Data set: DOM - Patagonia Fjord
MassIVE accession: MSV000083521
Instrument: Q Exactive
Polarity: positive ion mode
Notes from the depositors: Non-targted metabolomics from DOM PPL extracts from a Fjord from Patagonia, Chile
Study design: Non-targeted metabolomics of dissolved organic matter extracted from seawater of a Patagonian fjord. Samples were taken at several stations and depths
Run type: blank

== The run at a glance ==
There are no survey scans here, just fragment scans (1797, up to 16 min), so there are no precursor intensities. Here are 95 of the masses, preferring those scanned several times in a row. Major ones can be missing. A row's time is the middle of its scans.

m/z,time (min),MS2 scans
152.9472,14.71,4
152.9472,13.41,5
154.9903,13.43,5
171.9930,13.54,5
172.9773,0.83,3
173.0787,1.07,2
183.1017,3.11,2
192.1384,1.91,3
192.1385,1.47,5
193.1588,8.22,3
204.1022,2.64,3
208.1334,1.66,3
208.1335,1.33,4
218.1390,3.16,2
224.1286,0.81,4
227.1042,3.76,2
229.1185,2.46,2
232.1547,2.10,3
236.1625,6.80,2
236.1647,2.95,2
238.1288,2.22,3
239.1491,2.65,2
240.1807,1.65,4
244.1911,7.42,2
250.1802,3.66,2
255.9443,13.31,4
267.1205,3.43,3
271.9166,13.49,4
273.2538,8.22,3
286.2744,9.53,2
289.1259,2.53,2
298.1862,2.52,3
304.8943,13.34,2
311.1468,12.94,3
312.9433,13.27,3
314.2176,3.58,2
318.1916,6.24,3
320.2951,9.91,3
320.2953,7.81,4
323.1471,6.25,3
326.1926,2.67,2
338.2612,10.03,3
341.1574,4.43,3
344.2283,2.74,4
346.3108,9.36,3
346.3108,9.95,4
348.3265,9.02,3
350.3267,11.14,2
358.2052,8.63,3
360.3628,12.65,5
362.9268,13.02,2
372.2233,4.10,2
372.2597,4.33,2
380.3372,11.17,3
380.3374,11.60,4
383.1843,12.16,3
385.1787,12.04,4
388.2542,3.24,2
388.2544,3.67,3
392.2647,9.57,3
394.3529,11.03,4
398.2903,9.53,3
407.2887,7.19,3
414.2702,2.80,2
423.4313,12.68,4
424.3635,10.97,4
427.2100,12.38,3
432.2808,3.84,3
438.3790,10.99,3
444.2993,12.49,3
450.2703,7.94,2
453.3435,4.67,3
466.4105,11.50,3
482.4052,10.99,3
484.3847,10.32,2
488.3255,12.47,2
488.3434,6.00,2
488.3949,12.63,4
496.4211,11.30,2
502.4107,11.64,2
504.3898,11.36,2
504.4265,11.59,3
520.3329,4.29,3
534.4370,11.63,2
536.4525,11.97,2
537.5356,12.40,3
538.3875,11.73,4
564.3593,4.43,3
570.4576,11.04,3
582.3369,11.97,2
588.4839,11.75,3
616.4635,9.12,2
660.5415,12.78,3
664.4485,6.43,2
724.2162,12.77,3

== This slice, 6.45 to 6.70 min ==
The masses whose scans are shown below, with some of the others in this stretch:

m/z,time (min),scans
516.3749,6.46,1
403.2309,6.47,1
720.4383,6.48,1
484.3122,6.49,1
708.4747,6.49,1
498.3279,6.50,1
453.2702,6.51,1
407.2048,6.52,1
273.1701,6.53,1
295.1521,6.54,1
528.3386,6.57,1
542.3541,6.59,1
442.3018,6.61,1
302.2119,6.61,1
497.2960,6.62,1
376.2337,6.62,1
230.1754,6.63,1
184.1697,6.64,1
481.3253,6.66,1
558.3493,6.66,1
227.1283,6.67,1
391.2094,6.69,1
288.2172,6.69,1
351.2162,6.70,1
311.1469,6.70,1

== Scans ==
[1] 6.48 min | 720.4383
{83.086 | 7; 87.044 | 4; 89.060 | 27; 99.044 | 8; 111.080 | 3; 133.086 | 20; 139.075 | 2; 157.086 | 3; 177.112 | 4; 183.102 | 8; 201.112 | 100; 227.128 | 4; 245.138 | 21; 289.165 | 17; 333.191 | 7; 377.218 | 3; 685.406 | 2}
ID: Fragment formulas: 245.138 C12H21O5+, 201.112 C10H17O4+, 89.060 C4H9O2+. Ion C32H66NO16+, likely [M+NH4]+ of C32H62O16; structure open. Confidence 0.91.
Candidates for C32H62O16 [M+NH4]+, with the chance of each: O=C(CCCCCCC(=O)OCCOCCOCCOCCOCCOCCO)OCCOCCOCCOCCOCCOCCO (in silico) (0.08); O=C(O)CCCCCCC(=O)OCCOCCOCCOCCOCCOCCOCCOCCOCCOCCOCCOCCO (in silico) (0.08); other (0.84)

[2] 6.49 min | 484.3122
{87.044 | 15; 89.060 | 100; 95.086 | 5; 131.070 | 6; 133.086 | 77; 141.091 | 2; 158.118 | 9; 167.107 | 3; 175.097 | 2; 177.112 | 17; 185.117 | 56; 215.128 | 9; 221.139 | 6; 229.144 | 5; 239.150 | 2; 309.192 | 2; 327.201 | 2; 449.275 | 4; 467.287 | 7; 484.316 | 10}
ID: Ion formula probably C22H46NO10+. Confidence 0.89.

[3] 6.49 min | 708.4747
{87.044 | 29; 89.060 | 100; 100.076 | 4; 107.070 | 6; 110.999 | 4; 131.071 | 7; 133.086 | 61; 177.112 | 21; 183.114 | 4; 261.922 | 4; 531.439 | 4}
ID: Ion C32H70NO15+, likely [M+NH4]+ of C32H66O15; structure open. Confidence 0.83.

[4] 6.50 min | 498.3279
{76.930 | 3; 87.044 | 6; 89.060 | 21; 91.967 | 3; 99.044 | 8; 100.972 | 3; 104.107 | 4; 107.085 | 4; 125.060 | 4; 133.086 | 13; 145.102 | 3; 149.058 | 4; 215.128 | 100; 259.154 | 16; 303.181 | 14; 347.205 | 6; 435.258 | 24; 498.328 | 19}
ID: Fragment formulas: 435.258 C21H39O9+, 215.128 C11H19O4+. Ion C23H48NO10+, likely [M+NH4]+ of C23H44O10; structure open. Confidence 0.74.

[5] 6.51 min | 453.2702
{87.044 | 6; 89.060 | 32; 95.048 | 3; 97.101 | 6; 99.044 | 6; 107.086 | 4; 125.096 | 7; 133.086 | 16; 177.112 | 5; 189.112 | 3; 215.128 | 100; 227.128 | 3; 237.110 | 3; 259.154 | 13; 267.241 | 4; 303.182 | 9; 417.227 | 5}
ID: Ion C21H41O10+, likely [M+H]+ of C21H40O10; structure open. Confidence 0.82.
Candidates for C21H40O10 [M+H]+, with the chance of each: O=C(CCCCCCCC(=O)OCCOCCOCCO)OCCOCCOCCO (in silico) (0.09); O=C(CCCCCCCC(=O)OCCOCCOCCOCCO)OCCOCCO (in silico) (0.07); other (0.84)

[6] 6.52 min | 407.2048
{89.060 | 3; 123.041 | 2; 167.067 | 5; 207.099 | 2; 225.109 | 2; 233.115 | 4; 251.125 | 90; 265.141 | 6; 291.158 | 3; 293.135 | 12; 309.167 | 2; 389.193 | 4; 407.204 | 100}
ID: Ion C20H32NaO7+, likely [M+Na]+ of C20H32O7; structure open. A better scan would help confirm this. Confidence 0.83.

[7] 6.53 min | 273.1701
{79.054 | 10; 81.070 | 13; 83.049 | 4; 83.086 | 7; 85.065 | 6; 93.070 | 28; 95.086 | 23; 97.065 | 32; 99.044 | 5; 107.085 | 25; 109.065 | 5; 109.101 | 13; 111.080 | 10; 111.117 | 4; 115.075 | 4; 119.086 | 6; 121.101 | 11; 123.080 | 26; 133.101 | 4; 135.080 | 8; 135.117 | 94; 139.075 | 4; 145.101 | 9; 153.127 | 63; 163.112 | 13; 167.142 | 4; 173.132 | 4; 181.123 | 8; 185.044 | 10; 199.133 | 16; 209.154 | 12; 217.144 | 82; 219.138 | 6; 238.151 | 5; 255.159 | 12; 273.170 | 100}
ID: Ion C14H25O5+, likely [M+H]+ of C14H24O5; structure open. Confidence 0.84.

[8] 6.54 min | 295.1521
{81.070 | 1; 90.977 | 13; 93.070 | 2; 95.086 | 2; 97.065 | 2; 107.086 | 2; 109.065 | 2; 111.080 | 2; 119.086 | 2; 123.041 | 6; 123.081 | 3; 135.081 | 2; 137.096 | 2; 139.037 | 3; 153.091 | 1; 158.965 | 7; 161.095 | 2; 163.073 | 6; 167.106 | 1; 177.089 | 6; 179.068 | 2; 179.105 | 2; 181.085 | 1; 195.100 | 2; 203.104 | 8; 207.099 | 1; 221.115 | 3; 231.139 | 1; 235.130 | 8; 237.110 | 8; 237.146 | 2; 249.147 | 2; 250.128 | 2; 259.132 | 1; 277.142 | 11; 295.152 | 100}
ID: Appears at about the same time as scan 7, and together they fit one molecule, C14H24O5, as [M+H]+ there and [M+Na]+ here. The ion is then C14H24NaO5+.

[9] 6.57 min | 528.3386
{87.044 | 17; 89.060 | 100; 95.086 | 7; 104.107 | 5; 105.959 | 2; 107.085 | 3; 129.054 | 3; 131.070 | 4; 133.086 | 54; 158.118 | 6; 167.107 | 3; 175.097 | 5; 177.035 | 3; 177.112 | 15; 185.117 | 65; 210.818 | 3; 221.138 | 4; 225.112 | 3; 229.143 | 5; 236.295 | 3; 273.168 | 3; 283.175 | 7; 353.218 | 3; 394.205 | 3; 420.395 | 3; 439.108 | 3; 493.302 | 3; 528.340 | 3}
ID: Ion C24H50NO11+, likely [M+NH4]+ of C24H46O11; structure open. Confidence 0.93.

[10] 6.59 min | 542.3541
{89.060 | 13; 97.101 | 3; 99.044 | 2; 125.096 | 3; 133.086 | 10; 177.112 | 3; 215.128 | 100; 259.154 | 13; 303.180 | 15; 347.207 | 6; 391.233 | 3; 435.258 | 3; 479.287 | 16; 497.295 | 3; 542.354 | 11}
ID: Fragments: 479.287 C23H43O10+, 215.128 C11H19O4+. Ion C25H52NO11+, likely [M+NH4]+ of C25H48O11; structure open. Confidence 0.94.

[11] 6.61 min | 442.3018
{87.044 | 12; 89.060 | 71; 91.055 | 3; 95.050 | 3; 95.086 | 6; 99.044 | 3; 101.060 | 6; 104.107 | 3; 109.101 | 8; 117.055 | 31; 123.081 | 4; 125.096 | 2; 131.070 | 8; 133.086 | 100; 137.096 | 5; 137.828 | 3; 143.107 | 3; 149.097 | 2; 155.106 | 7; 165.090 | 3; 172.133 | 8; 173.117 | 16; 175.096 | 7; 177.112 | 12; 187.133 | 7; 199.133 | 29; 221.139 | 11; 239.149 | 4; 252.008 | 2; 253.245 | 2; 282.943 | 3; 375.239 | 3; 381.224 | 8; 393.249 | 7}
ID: Ion formula probably C20H44NO9+. The call may need more than this one scan. Confidence 0.55.

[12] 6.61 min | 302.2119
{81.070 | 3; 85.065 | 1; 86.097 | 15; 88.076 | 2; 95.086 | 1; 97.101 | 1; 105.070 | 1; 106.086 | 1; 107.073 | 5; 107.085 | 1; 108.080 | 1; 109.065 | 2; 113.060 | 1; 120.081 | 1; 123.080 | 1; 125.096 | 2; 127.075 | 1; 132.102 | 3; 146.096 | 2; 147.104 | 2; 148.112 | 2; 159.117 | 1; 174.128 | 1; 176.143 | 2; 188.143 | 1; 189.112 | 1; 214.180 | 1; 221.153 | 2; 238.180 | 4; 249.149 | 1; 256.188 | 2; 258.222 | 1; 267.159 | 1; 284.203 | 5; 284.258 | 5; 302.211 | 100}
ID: Ion formula probably C19H28NO2+. Confidence 0.69.

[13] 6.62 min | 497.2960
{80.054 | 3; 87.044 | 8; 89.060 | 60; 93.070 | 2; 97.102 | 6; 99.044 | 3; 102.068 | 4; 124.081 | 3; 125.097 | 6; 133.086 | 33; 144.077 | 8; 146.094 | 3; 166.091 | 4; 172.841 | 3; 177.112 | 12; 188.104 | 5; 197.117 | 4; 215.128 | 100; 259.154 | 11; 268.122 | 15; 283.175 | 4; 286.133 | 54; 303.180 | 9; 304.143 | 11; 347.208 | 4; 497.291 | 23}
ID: Ion C23H45O11+, likely [M+H]+ of C23H44O11; structure open. Confidence 0.80.
Candidates for C23H44O11 [M+H]+, with the chance of each: O=C(CCCCCCCC(=O)OCCOCCOCCOCCO)OCCOCCOCCO (in silico) (0.08); O=C(O)CCCCCCCC(=O)OCCOCCOCCOCCOCCOCCOCCO (in silico) (0.05); other (0.87)

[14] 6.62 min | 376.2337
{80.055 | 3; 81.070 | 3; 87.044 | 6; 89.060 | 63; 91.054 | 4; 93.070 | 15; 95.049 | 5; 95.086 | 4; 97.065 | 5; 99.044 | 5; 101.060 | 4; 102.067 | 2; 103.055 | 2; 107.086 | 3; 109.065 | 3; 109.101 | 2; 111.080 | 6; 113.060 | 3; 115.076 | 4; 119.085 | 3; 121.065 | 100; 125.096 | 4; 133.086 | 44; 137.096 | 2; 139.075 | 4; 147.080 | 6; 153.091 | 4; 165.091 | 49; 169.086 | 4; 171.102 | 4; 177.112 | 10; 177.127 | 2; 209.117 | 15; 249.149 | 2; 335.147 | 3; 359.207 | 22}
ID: Fragments: 359.207 C18H31O7+, 165.091 C10H13O2+, 133.086 C6H13O3+, 121.065 C8H9O+, 93.070 C7H9+, 89.060 C4H9O2+. Likely OCCOCCOCCOCCOCCOCCOc1ccccc1 (C18H30O7, [M+NH4]+). Confidence 0.76.
Candidates for C18H30O7 [M+NH4]+, with the chance of each: OCCOCCOCCOCCOCCOCCOc1ccccc1 (0.76); other (0.24)

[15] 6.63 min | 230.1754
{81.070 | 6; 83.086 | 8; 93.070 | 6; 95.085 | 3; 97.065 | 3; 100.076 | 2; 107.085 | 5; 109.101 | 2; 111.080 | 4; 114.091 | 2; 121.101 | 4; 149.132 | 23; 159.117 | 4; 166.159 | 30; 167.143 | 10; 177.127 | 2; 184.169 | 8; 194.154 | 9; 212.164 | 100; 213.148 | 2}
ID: Fragment formulas: 212.164 C12H22NO2+, 166.159 C11H20N+, 149.132 C11H17+. Ion C12H24NO3+, likely [M+H]+ of C12H23NO3; structure open. Confidence 0.98.
Candidates for C12H23NO3 [M+H]+, with the chance of each: 12-amino-12-oxododecanoic acid, NC(=O)CCCCCCCCCCC(=O)O (in silico) (0.21); other (0.79)

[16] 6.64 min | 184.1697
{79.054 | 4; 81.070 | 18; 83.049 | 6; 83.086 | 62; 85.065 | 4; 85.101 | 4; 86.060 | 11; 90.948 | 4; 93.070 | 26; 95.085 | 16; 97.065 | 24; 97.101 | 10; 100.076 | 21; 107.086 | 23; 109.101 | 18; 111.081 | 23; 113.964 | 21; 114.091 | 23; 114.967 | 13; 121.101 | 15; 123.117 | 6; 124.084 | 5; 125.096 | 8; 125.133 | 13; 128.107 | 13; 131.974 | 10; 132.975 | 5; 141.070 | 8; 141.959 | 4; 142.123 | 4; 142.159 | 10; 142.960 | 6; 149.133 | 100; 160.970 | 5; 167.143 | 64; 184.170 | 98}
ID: Assigned product ions: 167.143 C11H19O+, 149.133 C11H17+, 111.081 C7H11O+, 97.065 C6H9O+, 93.070 C7H9+, 83.086 C6H11+. Composition C11H22NO+; not identified further. Confidence 1.00.

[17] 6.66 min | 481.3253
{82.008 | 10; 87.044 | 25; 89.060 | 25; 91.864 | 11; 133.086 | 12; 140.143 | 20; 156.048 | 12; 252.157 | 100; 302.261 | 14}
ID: Comes out with scan 15, and the two masses fit one molecule, C12H23NO3, as [M+H]+ there and [2M+Na]+ here. That would make the ion C24H46N2NaO6+.

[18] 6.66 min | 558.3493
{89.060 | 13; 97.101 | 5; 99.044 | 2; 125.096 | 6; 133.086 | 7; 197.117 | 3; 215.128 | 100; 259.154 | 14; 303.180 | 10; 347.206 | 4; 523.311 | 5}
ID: Ion C25H52NO12+, likely [M+NH4]+ of C25H48O12; structure open. Confidence 1.00.
Candidates for C25H48O12 [M+NH4]+, with the chance of each: O=C(O)CCCCCCCC(=O)OCCOCCOCCOCCOCCOCCOCCOCCO (in silico) (0.13); O=C(CCCCCCCC(=O)OCCOCCOCCOCCO)OCCOCCOCCOCCO (in silico) (0.09); other (0.78)

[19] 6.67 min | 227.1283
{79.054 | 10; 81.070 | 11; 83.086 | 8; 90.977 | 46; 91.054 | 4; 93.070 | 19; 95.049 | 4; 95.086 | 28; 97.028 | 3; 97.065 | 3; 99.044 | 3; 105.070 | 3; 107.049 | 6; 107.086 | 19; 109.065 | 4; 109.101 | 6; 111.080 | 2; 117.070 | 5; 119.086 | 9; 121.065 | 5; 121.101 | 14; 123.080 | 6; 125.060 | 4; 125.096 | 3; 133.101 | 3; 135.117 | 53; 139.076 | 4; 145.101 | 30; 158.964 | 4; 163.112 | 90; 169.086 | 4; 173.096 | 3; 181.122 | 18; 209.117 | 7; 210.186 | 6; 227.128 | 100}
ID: Ion C12H19O4+, likely [M+H]+ of C12H18O4; structure open. Confidence 0.89.

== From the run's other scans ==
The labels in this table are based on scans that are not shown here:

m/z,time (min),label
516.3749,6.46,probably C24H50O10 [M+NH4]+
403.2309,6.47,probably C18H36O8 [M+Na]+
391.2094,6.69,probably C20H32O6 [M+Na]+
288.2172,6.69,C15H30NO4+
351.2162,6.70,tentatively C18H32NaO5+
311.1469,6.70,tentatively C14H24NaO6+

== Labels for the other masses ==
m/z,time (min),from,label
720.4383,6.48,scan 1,"probably C32H62O16 [M+NH4]+, in a PEG-type series, so probably a contaminant"
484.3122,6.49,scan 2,tentatively C22H46NO10+
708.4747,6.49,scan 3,"probably C32H66O15 [M+NH4]+, in a PEG-type series, so probably a contaminant"
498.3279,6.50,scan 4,probably C23H44O10 [M+NH4]+
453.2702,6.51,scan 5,probably C21H40O10 [M+H]+
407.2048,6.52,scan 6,probably C20H32O7 [M+Na]+
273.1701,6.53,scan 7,probably C14H24O5 [M+H]+
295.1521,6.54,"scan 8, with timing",probably [M+Na]+ of the molecule that gives 273.1701 (C14H24O5)
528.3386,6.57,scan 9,probably C24H46O11 [M+NH4]+
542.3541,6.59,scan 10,probably C25H48O11 [M+NH4]+
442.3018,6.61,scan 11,"tentatively C20H44NO9+, in a PEG-type series, so probably a contaminant"
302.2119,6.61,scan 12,tentatively C19H28NO2+
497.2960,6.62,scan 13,probably C23H44O11 [M+H]+
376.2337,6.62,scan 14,"likely OCCOCCOCCOCCOCCOCCOc1ccccc1, C18H30O7 [M+NH4]+, usually a lab contaminant"
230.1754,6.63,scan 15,probably C12H23NO3 [M+H]+
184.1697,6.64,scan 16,C11H22NO+
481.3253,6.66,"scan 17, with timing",probably [2M+Na]+ of the molecule that gives 230.1754 (C12H23NO3)
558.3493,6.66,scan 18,"probably C25H48O12 [M+NH4]+, in a PEG-type series, so probably a contaminant"
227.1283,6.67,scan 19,probably C12H18O4 [M+H]+

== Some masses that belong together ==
- At 6.53 min, 2 masses probably come from one molecule, C14H24O5: 273.1701 [M+H]+ and 295.1521 [M+Na]+.
- At 6.63 min, 2 masses probably come from one molecule, C12H23NO3: 230.1754 [M+H]+ and 481.3253 [2M+Na]+.